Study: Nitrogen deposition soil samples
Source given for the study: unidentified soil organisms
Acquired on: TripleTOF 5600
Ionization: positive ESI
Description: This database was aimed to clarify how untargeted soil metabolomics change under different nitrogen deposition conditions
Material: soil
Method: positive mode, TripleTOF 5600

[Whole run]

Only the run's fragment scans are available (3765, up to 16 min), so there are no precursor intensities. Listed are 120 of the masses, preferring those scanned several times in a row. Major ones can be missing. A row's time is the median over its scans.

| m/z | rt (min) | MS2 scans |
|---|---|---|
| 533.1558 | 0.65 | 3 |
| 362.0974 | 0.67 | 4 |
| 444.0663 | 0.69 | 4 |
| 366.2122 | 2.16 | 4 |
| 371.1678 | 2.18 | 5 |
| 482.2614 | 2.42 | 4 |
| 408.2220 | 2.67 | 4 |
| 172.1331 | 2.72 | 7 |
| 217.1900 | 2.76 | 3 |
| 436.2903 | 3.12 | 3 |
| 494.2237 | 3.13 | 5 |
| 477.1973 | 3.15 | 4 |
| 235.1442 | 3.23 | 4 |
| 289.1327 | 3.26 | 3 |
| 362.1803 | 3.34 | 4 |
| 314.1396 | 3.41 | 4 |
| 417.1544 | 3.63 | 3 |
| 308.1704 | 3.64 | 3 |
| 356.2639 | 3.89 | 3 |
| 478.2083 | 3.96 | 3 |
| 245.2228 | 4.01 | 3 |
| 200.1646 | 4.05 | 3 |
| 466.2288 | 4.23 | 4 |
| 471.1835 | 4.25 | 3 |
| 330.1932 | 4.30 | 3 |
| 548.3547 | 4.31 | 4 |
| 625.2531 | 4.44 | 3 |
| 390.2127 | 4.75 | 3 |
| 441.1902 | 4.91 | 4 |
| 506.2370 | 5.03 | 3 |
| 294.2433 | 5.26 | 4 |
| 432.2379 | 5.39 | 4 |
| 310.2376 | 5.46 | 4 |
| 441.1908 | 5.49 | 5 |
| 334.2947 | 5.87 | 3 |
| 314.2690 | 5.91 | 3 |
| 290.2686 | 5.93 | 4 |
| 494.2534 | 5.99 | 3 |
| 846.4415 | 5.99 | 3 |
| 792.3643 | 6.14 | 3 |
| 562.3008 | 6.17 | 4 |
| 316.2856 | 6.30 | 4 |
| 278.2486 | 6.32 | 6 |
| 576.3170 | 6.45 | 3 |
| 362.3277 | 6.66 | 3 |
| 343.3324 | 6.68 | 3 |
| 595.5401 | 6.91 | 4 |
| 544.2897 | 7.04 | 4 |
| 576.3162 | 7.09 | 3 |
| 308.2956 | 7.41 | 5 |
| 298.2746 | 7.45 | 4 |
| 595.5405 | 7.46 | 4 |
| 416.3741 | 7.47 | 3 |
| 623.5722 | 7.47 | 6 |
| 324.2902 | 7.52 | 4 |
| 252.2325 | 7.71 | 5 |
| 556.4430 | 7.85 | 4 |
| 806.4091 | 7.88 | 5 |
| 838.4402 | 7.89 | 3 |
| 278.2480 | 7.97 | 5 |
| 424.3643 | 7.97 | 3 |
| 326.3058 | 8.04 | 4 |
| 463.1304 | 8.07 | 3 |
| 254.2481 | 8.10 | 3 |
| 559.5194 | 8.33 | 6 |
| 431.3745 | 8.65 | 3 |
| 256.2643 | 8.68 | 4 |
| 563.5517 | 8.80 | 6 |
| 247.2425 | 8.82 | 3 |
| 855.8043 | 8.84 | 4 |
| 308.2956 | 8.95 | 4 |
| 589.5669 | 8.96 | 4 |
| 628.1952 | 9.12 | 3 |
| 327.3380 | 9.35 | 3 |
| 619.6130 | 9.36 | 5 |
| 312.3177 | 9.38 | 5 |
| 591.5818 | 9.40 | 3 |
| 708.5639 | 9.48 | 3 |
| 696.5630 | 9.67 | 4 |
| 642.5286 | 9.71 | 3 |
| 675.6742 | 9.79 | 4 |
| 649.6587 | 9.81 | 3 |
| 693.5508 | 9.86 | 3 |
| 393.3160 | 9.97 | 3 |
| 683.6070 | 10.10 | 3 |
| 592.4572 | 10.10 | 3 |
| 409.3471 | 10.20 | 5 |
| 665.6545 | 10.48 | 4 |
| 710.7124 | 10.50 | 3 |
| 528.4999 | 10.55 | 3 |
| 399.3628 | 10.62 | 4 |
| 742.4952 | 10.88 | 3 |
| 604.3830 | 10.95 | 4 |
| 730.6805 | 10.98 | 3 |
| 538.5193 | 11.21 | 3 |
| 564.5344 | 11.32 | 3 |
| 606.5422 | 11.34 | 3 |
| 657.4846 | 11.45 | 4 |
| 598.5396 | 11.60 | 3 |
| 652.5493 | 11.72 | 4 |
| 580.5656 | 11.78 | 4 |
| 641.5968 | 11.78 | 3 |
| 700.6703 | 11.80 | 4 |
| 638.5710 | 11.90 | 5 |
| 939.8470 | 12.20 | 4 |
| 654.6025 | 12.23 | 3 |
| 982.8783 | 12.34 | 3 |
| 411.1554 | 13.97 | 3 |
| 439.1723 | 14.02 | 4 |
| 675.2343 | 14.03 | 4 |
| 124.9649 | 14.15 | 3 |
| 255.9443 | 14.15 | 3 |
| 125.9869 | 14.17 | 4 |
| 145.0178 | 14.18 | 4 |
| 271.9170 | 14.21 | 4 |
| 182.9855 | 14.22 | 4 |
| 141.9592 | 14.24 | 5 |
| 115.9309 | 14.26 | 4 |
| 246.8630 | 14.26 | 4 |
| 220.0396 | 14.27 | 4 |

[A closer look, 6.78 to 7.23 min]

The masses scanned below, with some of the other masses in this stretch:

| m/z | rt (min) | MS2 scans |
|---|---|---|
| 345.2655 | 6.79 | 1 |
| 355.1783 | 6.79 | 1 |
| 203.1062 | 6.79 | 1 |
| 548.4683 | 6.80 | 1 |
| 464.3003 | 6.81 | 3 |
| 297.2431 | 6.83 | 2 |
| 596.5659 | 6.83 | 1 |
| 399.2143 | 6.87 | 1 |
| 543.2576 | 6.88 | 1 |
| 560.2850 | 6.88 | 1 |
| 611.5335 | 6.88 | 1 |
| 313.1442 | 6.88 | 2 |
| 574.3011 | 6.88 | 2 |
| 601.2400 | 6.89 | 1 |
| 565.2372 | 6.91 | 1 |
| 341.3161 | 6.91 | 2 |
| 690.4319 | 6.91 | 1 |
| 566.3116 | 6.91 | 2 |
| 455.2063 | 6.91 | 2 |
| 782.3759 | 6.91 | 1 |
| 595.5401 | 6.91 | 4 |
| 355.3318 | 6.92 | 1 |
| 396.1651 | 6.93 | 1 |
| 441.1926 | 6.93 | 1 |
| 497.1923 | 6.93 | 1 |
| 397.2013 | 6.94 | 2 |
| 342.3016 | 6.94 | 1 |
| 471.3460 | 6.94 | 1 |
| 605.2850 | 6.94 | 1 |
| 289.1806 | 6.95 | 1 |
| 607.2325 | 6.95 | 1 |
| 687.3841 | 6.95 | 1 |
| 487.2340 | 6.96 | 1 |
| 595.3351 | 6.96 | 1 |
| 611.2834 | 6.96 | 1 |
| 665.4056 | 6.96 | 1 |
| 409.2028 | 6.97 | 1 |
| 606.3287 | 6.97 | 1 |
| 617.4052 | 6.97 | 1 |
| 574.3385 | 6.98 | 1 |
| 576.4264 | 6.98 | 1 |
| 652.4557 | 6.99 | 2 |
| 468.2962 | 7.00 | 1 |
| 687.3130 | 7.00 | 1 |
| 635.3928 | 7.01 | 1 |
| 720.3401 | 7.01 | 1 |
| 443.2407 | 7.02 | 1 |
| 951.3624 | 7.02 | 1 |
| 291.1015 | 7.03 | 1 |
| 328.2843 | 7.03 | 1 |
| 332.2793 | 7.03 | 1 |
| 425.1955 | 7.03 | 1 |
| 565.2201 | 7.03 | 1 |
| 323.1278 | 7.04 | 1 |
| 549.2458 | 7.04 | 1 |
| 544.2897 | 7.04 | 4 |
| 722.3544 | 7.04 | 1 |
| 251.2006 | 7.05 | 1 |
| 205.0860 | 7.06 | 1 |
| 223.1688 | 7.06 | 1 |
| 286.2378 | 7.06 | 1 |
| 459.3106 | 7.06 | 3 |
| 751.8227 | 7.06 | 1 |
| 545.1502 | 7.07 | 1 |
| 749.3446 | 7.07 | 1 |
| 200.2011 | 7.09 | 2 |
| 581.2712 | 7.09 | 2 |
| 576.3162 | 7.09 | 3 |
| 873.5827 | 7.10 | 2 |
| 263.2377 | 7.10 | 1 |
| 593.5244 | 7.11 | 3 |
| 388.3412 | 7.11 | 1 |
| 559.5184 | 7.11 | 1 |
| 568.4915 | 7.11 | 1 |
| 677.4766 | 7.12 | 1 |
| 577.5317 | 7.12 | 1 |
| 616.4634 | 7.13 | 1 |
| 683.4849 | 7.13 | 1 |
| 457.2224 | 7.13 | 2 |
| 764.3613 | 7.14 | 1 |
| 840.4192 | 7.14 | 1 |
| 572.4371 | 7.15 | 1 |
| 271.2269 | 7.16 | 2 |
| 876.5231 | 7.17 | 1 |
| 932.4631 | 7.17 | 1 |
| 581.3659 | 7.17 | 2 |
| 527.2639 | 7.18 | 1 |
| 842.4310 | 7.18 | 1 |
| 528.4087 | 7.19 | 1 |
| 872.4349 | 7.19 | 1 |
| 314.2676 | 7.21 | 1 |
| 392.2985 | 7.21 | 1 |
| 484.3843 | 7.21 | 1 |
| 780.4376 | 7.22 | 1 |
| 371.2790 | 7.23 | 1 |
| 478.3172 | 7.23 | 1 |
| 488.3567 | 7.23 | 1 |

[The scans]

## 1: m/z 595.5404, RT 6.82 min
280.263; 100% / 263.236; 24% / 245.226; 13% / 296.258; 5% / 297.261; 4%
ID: Tentative composition C36H71N2O4+.
Fragment ions: m/z 245.226 C18H29+; m/z 263.236 C18H31O+; m/z 280.263 C18H34NO+; m/z 296.258 C18H34NO2+; m/z 297.261 C22H33+

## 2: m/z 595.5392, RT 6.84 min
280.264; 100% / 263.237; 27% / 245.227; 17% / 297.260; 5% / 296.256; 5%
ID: Tentative composition C36H71N2O4+.
Fragment ions: m/z 245.227 C18H29+; m/z 263.237 C18H31O+; m/z 280.264 C18H34NO+; m/z 296.256 C18H34NO2+; m/z 297.260 C22H33+

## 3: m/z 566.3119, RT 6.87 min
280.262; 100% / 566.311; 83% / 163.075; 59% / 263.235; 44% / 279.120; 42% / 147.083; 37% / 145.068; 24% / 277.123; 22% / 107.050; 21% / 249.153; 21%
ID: Ranked ion formulas (unconfirmed): C28H49NNaO7S+, score 0.13. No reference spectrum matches.

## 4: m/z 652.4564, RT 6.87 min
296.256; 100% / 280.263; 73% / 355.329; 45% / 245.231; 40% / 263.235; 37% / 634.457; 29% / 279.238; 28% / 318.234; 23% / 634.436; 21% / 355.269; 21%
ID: No confident formula. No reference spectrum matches.

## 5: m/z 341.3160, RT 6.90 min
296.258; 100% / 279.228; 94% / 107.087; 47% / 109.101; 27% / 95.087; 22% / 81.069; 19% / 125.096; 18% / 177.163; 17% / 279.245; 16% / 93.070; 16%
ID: [M+H]+ of C20H40N2O2; best candidate, uncertain: CC(C)CCC(CC(=O)NCCCN(C)C)C1CCOC(C)(C)C1. A better scan would help confirm this.
Chance of each structure for C20H40N2O2 [M+H]+: CC(C)CCC(CC(=O)NCCCN(C)C)C1CCOC(C)(C)C1 (60%); not listed (40%)
Fragment ions: m/z 81.069 C6H9+; m/z 93.070 C7H9+; m/z 95.087 C7H11+; m/z 107.087 C8H11+; m/z 109.101 C8H13+; m/z 125.096 C8H13O+; m/z 177.163 C13H21+; m/z 279.245 C17H31N2O+; m/z 296.258 C18H34NO2+ (C2H7N lost)

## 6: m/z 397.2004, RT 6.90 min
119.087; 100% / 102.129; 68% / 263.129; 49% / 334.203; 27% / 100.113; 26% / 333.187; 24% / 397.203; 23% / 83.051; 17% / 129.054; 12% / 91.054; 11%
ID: Ion C24H29O5+, likely [M+H]+ of C24H28O5; structure open. A better scan would help confirm this.
Chance of each structure for C24H30O6 [M+H-H2O]+: Dimethyldibenzylidene sorbitol, Cc1ccc(C2OC3COC(c4ccc(C)c(C)c4)OC3C(C(O)CO)O2)cc1C (17%); Cc1ccc(C)c(C2OC3COC(c4cc(C)ccc4C)OC3C(C(O)CO)O2)c1 (4%); not listed (79%)
Fragment ions: m/z 91.054 C7H7+; m/z 119.087 C9H11+; m/z 129.054 C6H9O3+; m/z 263.129 C15H19O4+ (C9H10O lost); m/z 333.187 C23H25O2+ (CH2O2 + H2O lost); m/z 397.203 precursor

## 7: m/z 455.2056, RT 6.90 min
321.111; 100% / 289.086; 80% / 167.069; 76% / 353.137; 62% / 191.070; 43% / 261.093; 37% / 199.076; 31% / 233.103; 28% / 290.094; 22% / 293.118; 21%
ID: Tentative composition C26H31O7+.
Fragment ions: m/z 167.069 C9H11O3+; m/z 191.070 C11H11O3+; m/z 199.076 C13H11O2+; m/z 233.103 C10H17O6+; m/z 261.093 C18H13O2+ (C8H18O5 lost); m/z 293.118 C19H17O3+ (C7H14O4 lost); m/z 321.111 C20H17O4+ (C6H14O3 lost); m/z 353.137 C21H21O5+ (C5H10O2 lost)

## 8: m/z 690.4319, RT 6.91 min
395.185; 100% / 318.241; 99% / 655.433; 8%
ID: Ranked ion formulas (unconfirmed): C33H66NNaO10P+, score 0.10. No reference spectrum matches.

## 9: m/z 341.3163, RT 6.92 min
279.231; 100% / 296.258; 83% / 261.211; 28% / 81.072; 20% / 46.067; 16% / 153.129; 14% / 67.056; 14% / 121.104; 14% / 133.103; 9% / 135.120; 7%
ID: Tentative composition C20H41N2O2+. A better scan would help confirm this. Much of the strong signal is not assigned to this ion.

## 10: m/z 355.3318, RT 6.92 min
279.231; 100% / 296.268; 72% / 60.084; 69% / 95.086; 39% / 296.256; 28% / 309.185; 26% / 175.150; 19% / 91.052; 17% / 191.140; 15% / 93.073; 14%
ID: Tentative composition C21H43N2O2+. Much of the strong signal is not assigned to this ion.

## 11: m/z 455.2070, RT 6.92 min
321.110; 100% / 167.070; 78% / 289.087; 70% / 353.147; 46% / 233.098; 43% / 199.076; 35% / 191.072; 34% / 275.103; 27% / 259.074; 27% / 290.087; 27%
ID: Tentative composition C26H31O7+. A better scan would help confirm this.
Fragment ions: m/z 167.070 C9H11O3+; m/z 191.072 C11H11O3+; m/z 199.076 C13H11O2+; m/z 233.098 C17H13O+; m/z 321.110 C20H17O4+ (C6H14O3 lost)

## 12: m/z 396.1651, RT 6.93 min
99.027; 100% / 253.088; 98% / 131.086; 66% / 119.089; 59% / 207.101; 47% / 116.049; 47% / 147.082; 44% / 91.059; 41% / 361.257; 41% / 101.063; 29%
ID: Low-mass fragments fit 131.086 C10H11+. No confident formula. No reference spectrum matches.

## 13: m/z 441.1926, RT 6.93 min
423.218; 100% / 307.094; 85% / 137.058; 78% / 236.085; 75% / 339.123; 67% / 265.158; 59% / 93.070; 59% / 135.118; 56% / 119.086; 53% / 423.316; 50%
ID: Tentative composition C25H29O7+.
Chance of each structure for C25H28O7 [M+H]+: COc1cc(C2Oc3c(OC)cc(C=CC=O)cc3C2COC(=O)CC(C)C)ccc1O (44%); not listed (56%)
Fragment ions: m/z 93.070 C7H9+; m/z 119.086 C9H11+; m/z 135.118 C10H15+; m/z 265.158 C19H21O+ (C6H8O6 lost); m/z 307.094 C19H15O4+ (C6H14O3 lost); m/z 339.123 C20H19O5+ (C5H10O2 lost)

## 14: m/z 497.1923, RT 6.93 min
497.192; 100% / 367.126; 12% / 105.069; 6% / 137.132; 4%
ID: The ion is C29H30NaO6+. Another ion of the same compound would help confirm this.

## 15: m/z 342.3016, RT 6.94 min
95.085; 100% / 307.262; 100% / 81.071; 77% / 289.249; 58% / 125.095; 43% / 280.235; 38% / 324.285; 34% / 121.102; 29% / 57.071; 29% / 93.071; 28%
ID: The ion is C20H40NO3+.
Fragment ions: m/z 57.071 C4H9+; m/z 81.071 C6H9+; m/z 93.071 C7H9+; m/z 95.085 C7H11+; m/z 121.102 C9H13+; m/z 125.095 C8H13O+; m/z 307.262 C20H35O2+ (H2O + NH3 lost)

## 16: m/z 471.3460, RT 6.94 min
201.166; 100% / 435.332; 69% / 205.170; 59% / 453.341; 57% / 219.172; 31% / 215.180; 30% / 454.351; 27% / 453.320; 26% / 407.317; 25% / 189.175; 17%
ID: Ion C30H47O4+, likely [M+H]+ of C30H46O4; structure open.

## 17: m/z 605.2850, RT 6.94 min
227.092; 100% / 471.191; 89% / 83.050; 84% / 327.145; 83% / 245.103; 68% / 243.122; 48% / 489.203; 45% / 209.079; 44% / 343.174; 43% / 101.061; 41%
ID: Low-mass fragments fit 101.061 C5H9O2+, 83.050 C5H7O+. No confident formula. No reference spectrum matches.

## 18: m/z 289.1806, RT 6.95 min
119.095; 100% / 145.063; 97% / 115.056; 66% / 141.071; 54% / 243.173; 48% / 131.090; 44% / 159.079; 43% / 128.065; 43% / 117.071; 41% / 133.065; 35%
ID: Ion C18H25O3+, likely [M+H]+ of C18H24O3; structure open.

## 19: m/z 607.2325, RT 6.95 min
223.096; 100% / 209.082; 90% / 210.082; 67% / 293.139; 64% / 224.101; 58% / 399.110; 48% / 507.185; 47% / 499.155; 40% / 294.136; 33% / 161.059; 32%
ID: No confident formula. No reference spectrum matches.

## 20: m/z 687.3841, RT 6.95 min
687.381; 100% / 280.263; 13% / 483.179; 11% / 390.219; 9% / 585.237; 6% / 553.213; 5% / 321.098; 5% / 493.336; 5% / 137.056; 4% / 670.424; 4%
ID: The ion is C40H56NaO8+. Another ion of the same compound would help confirm this.

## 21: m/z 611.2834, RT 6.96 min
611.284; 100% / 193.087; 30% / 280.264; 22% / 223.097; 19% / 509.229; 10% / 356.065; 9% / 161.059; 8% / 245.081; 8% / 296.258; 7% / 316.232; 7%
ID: Ion C32H44NaO10+, likely [M+Na]+ of C32H44O10; structure open. Another ion of the same compound would help confirm this.
Fragment ions: m/z 193.087 C11H13O3+; m/z 223.097 C12H15O4+; m/z 611.284 precursor

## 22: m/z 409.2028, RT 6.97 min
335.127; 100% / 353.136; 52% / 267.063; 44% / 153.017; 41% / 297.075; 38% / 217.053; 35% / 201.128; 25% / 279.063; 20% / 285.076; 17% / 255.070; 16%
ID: Ion C25H29O5+, likely [M+H]+ of C25H28O5; structure open.
Chance of each structure for C25H28O5 [M+H]+: Abyssinone V, CC(C)=CCc1cc(C2CC(=O)c3c(O)cc(O)cc3O2)cc(CC=C(C)C)c1O (36%); CC(C)=CCc1cc(C2CC(=O)c3c(O)cc(O)cc3O2)cc2c1OC(C)(C)CC2 (5%); not listed (59%)
Fragment ions: m/z 153.017 C7H5O4+; m/z 201.128 C14H17O+; m/z 279.063 C17H11O4+ (C8H18O lost); m/z 285.076 C16H13O5+ (C9H16 lost); m/z 297.075 C17H13O5+ (C8H16 lost); m/z 335.127 C21H19O4+ (C4H10O lost); m/z 353.136 C21H21O5+ (C4H8 lost)

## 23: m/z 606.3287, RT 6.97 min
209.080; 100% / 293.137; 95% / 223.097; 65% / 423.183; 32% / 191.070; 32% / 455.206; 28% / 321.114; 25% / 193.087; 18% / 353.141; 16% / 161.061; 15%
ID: Elutes with scan 21, and together they fit one molecule, C32H44O10, as [M+Na]+ there and [M+NH4]+ here. The ion is then C32H48NO10+.
Chance of each structure for C32H44O10 [M+NH4]+: COc1cc(C(OC)C(COC(=O)CC(C)C)Oc2c(OC)cc(C=CCOC(=O)CC(C)C)cc2OC)ccc1O (in silico) (15%); COc1cc(C=CCOC(=O)CC(C)C)ccc1OC(COC(=O)CC(C)C)C(OC)c1cc(OC)c(O)c(OC)c1 (in silico) (4%); not listed (81%)
Fragment ions: m/z 161.061 C10H9O2+; m/z 191.070 C11H11O3+; m/z 193.087 C11H13O3+; m/z 209.080 C11H13O4+; m/z 223.097 C12H15O4+; m/z 293.137 C16H21O5+; m/z 321.114 C20H17O4+

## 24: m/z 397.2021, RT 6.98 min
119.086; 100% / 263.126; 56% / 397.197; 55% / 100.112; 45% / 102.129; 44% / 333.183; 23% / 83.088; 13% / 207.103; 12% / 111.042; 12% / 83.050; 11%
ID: Low-mass fragments fit 119.086 C9H11+, 102.129 C6H16N+, 100.112 C6H14N+. No confident formula. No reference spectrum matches.

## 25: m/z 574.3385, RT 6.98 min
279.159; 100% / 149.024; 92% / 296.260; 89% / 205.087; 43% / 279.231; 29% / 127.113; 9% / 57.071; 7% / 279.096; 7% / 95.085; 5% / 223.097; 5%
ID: Tentative composition C32H48NO8+. Another ion of the same compound would help confirm this.
Fragment ions: m/z 57.071 C4H9+; m/z 95.085 C7H11+; m/z 127.113 C8H15O+; m/z 149.024 C8H5O3+; m/z 205.087 C12H13O3+; m/z 223.097 C12H15O4+; m/z 279.159 C16H23O4+; m/z 279.231 C18H31O2+; m/z 296.260 C18H34NO2+

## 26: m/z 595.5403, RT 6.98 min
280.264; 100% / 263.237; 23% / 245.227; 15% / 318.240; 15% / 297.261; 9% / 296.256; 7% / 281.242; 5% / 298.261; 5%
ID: Tentative composition C36H71N2O4+.
Fragment ions: m/z 245.227 C18H29+; m/z 263.237 C18H31O+; m/z 280.264 C18H34NO+; m/z 297.261 C22H33+

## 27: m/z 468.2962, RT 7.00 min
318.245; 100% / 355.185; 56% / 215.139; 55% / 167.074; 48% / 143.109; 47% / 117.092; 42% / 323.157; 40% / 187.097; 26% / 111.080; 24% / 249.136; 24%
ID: Tentative composition C25H42NO7+. Another ion of the same compound would help confirm this.
Fragment ions: m/z 111.080 C7H11O+; m/z 117.092 C6H13O2+; m/z 187.097 C9H15O4+; m/z 318.245 C20H32NO2+ (C5H10O5 lost)

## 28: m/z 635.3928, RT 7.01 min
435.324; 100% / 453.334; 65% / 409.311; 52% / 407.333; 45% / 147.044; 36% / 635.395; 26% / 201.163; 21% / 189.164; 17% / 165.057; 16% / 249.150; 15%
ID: Ion C39H55O7+, likely [M+H]+ of C39H54O7; structure open.
Fragment ions: m/z 147.044 C9H7O2+; m/z 189.164 C14H21+; m/z 201.163 C15H21+; m/z 249.150 C15H21O3+; m/z 409.311 C28H41O2+; m/z 435.324 C30H43O2+; m/z 453.334 C30H45O3+ (C9H10O4 lost); m/z 635.395 precursor

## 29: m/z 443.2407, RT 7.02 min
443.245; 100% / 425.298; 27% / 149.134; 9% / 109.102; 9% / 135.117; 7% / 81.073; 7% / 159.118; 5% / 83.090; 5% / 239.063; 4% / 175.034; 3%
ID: Low-mass fragments fit 159.118 C12H15+, 149.134 C11H17+, 109.102 C8H13+. No confident formula. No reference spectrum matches.

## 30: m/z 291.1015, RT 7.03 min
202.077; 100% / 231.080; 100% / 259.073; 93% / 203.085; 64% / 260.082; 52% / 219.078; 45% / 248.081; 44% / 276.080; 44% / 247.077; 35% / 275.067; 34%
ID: Mass differences fit C2H4O2 to 231.080. Ranked ion formulas (unconfirmed): C11H19N2O5S+, score 0.39. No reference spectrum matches.

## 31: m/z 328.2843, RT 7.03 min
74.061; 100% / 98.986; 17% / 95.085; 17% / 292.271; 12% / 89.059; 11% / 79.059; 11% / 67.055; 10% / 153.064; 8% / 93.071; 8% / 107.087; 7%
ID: Ion C19H38NO3+, likely [M+H]+ of C19H37NO3; structure open.
Fragment ions: m/z 67.055 C5H7+; m/z 74.061 C3H8NO+; m/z 93.071 C7H9+; m/z 95.085 C7H11+; m/z 107.087 C8H11+

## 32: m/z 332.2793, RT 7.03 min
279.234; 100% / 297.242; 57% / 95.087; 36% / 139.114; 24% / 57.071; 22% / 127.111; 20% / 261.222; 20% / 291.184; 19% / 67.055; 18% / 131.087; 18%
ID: Ion C18H38NO4+, likely [M+NH4]+ of C18H34O4; structure open.
Fragment ions: m/z 57.071 C4H9+; m/z 67.055 C5H7+; m/z 95.087 C7H11+; m/z 127.111 C8H15O+; m/z 131.087 C10H11+; m/z 139.114 C9H15O+; m/z 261.222 C18H29O+; m/z 279.234 C18H31O2+ (2 H2O + NH3 lost); m/z 297.242 C18H33O3+ (H2O + NH3 lost)

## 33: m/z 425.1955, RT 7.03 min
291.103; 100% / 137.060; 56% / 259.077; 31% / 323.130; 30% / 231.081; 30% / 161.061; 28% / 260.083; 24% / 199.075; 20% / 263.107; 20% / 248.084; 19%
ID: Ion C25H29O6+, likely [M+H]+ of C25H28O6; structure open.
Chance of each structure for C25H30O7 [M+H-H2O]+: COc1cc(C2Oc3c(OC)cc(C=CCO)cc3C2COC(=O)CC(C)C)ccc1O (in silico) (11%); not listed (89%)
Fragment ions: m/z 137.060 C8H9O2+; m/z 161.061 C10H9O2+; m/z 199.075 C13H11O2+; m/z 231.081 C17H11O+ (C8H18O5 lost); m/z 263.107 C18H15O2+ (C7H14O4 lost); m/z 291.103 C19H15O3+ (C6H14O3 lost); m/z 323.130 C20H19O4+ (C5H10O2 lost)

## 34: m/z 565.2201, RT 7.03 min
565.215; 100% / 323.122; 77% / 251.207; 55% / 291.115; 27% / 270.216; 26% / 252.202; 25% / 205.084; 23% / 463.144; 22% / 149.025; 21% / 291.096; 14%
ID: Ion C30H38KO8+, likely [M+K]+ of C30H38O8; structure open. Another ion of the same compound would help confirm this.
Fragment ions: m/z 149.025 C8H5O3+; m/z 205.084 C12H13O3+; m/z 323.122 C22H20K+; m/z 565.215 precursor

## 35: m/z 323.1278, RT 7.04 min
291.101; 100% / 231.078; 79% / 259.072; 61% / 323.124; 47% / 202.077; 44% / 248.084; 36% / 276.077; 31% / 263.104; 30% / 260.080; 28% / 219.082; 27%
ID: The ion is C20H19O4+.
Fragment ions: m/z 219.082 C16H11O+ (C4H8O3 lost); m/z 291.101 C19H15O3+ (CH4O lost)

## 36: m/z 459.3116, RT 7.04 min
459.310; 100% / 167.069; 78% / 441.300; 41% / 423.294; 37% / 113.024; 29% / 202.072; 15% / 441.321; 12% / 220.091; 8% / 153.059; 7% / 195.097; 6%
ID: Mass differences fit H2O to 441.300, 2 H2O to 423.294. Low-mass fragments fit 113.024 C5H5O3+. No confident formula. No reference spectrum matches.

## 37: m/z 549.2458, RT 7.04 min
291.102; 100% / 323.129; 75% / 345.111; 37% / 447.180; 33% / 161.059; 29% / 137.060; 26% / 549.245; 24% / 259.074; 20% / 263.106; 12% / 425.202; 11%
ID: Appears at about the same time as scan 34, and together they fit one molecule, C30H38O8, as [M+K]+ there and [M+Na]+ here. [M+Na]+ of C30H38O8, probably COc1cc(C2Oc3c(OC)cc(C=CCOC(=O)CC(C)C)cc3C2COC(=O)CC(C)C)ccc1O. Likely class: 2-arylbenzofuran flavonoids.
Chance of each structure for C30H38O8 [M+Na]+: COc1cc(C2Oc3c(OC)cc(C=CCOC(=O)CC(C)C)cc3C2COC(=O)CC(C)C)ccc1O (74%); not listed (26%)
Fragment ions: m/z 137.060 C8H9O2+; m/z 161.059 C10H9O2+; m/z 345.111 C20H18NaO4+; m/z 549.245 precursor

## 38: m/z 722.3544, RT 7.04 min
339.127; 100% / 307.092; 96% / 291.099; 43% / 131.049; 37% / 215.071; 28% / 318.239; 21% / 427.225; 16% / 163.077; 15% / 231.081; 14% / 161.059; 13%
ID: Ranked ion formulas (unconfirmed): C33H57NO14P+, score 0.22. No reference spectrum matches.

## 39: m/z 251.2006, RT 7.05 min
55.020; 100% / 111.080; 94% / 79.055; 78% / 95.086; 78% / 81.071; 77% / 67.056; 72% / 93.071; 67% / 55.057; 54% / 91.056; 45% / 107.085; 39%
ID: Ion C16H27O2+, likely [M+H]+ of C16H26O2; structure open.
Fragment ions: m/z 67.056 C5H7+ (C11H20O2 lost); m/z 79.055 C6H7+ (C10H20O2 lost); m/z 81.071 C6H9+ (C10H18O2 lost); m/z 93.071 C7H9+ (C9H18O2 lost); m/z 95.086 C7H11+ (C9H16O2 lost); m/z 107.085 C8H11+ (C8H16O2 lost); m/z 111.080 C7H11O+ (C9H16O lost)

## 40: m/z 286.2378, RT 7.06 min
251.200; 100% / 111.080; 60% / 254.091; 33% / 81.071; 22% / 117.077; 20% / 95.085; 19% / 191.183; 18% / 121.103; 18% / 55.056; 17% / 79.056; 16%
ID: Tentative composition C16H32NO3+.
Fragment ions: m/z 81.071 C6H9+; m/z 95.085 C7H11+ (C9H21NO3 lost); m/z 111.080 C7H11O+ (C9H21NO2 lost); m/z 251.200 C16H27O2+ (H2O + NH3 lost)

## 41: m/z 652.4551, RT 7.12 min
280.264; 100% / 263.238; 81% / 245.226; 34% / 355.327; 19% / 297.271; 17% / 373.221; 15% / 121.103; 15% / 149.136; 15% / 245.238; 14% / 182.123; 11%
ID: Ranked ion formulas (unconfirmed): C33H67NO9P+, score 0.26. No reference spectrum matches.

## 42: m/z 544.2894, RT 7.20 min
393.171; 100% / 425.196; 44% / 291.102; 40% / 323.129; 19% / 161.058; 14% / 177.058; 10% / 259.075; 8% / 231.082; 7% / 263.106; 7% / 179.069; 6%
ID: Appears at about the same time as scan 37, and the two masses fit one molecule, C30H38O8, as [M+Na]+ there and [M+NH4]+ here. So this ion is probably C30H42NO8+.
Fragment ions: m/z 161.058 C10H9O2+; m/z 179.069 C10H11O3+; m/z 231.082 C17H11O+; m/z 259.075 C18H11O2+; m/z 263.106 C18H15O2+; m/z 291.102 C19H15O3+; m/z 323.129 C20H19O4+; m/z 425.196 C25H29O6+ (C5H13NO2 lost)

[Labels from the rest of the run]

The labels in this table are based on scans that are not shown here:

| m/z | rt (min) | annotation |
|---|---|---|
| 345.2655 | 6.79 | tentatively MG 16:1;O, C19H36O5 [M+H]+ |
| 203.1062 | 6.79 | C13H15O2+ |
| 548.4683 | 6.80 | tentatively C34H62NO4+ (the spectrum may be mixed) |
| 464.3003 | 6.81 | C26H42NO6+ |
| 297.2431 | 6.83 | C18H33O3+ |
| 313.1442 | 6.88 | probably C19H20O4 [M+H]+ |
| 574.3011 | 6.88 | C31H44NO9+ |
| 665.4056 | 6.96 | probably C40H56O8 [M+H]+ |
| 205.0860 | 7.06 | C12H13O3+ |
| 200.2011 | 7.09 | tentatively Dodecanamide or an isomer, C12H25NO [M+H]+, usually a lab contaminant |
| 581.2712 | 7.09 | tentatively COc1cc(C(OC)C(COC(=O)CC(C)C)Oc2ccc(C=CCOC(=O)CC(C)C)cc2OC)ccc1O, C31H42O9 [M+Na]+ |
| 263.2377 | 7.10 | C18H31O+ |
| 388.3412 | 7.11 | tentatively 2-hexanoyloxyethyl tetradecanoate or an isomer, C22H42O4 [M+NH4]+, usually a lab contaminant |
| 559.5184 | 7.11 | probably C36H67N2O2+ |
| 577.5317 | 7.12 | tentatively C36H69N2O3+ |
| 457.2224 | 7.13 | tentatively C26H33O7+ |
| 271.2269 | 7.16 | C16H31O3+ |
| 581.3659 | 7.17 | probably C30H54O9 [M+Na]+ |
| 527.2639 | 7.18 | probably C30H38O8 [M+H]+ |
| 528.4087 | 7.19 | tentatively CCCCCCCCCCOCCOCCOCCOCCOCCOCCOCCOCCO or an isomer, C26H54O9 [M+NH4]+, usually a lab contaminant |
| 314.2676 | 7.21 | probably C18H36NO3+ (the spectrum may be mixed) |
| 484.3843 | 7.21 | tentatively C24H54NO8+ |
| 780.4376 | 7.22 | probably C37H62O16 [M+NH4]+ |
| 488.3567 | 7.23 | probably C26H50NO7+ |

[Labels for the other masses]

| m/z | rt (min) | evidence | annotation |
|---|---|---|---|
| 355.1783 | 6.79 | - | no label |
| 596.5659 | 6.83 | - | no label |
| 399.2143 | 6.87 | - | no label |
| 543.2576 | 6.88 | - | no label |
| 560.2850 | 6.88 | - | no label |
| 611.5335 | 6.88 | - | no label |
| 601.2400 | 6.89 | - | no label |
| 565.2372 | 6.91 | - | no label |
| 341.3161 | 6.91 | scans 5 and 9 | tentatively CC(C)CCC(CC(=O)NCCCN(C)C)C1CCOC(C)(C)C1, C20H40N2O2 [M+H]+ |
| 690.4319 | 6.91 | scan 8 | no label |
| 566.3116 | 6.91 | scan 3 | no label |
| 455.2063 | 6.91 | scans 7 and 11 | tentatively C26H31O7+ |
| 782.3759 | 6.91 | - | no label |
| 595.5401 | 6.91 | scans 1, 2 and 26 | tentatively C36H71N2O4+ |
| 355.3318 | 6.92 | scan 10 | tentatively C21H43N2O2+ (the spectrum may be mixed) |
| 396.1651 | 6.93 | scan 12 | no label |
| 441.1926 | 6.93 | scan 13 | tentatively C25H29O7+ |
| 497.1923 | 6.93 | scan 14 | probably C29H30NaO6+ |
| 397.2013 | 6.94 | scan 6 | probably C24H28O5 [M+H]+ |
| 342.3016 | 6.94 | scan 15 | C20H40NO3+ |
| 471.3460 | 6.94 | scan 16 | probably C30H46O4 [M+H]+ |
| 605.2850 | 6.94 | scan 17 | no label |
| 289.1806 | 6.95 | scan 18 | probably C18H24O3 [M+H]+ |
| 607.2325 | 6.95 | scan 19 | no label |
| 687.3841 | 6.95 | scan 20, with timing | probably [M+Na]+ of the molecule that gives 665.4056 (C40H56O8) |
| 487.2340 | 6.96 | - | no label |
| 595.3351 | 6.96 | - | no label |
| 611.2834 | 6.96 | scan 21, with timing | probably [M+Na]+ of the molecule that gives 606.3287 (C32H44O10) |
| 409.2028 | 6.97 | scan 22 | probably C25H28O5 [M+H]+ |
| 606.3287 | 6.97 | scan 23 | probably C32H44O10 [M+NH4]+ |
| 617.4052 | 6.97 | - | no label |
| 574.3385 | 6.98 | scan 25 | tentatively C32H48NO8+ |
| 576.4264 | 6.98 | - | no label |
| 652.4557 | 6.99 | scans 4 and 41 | no label |
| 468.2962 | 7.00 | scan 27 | tentatively C25H42NO7+ |
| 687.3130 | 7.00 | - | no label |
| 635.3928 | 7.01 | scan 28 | probably C39H54O7 [M+H]+ |
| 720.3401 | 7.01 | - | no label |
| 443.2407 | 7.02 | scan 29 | no label |
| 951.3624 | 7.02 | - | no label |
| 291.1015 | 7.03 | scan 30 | no label |
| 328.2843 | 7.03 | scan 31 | probably C19H37NO3 [M+H]+ |
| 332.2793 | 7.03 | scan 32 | probably C18H34O4 [M+NH4]+ |
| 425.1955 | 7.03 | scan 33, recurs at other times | probably C25H28O6 [M+H]+ (perhaps background, or a peak's tail) |
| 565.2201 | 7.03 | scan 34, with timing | probably [M+K]+ of the molecule that gives 549.2458 (C30H38O8) |
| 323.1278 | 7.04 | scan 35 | C20H19O4+ |
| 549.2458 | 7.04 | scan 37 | likely COc1cc(C2Oc3c(OC)cc(C=CCOC(=O)CC(C)C)cc3C2COC(=O)CC(C)C)ccc1O, C30H38O8 [M+Na]+ |
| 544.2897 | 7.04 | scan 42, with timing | probably [M+NH4]+ of the molecule that gives 549.2458 (C30H38O8) |
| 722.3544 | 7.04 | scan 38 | no label |
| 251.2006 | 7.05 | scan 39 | probably C16H26O2 [M+H]+ |
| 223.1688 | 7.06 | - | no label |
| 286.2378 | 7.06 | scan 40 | tentatively C16H32NO3+ |
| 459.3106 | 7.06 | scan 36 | no label |
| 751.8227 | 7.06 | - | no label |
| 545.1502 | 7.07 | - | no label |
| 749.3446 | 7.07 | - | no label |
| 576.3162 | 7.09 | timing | probably [M+NH4]+ of the molecule that gives 581.2712 (C31H42O9) |
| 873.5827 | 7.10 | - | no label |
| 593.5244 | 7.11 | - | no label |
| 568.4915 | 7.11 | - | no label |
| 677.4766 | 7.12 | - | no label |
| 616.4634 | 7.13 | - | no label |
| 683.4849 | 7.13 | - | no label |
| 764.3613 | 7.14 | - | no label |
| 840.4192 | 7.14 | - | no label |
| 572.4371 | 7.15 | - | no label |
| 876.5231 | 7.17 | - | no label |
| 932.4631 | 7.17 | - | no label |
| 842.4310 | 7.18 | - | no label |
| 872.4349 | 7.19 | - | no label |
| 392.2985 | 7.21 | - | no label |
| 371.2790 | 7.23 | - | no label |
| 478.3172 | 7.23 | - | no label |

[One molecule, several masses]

- At 6.96 min, 2 masses probably come from one molecule, C40H56O8: 665.4056 [M+H]+ and 687.3841 [M+Na]+.
- At 6.97 min, 2 masses probably come from one molecule, C32H44O10: 606.3287 [M+NH4]+ and 611.2834 [M+Na]+.
- At 7.04 min, 3 masses probably come from one molecule, likely COc1cc(C2Oc3c(OC)cc(C=CCOC(=O)CC(C)C)cc3C2COC(=O)CC(C)C)ccc1O (C30H38O8): 549.2458 [M+Na]+, 544.2897 [M+NH4]+ and 565.2201 [M+K]+.
- At 7.09 min, 2 masses probably come from one molecule, tentatively COc1cc(C(OC)C(COC(=O)CC(C)C)Oc2ccc(C=CCOC(=O)CC(C)C)cc2OC)ccc1O (C31H42O9): 581.2712 [M+Na]+ and 576.3162 [M+NH4]+.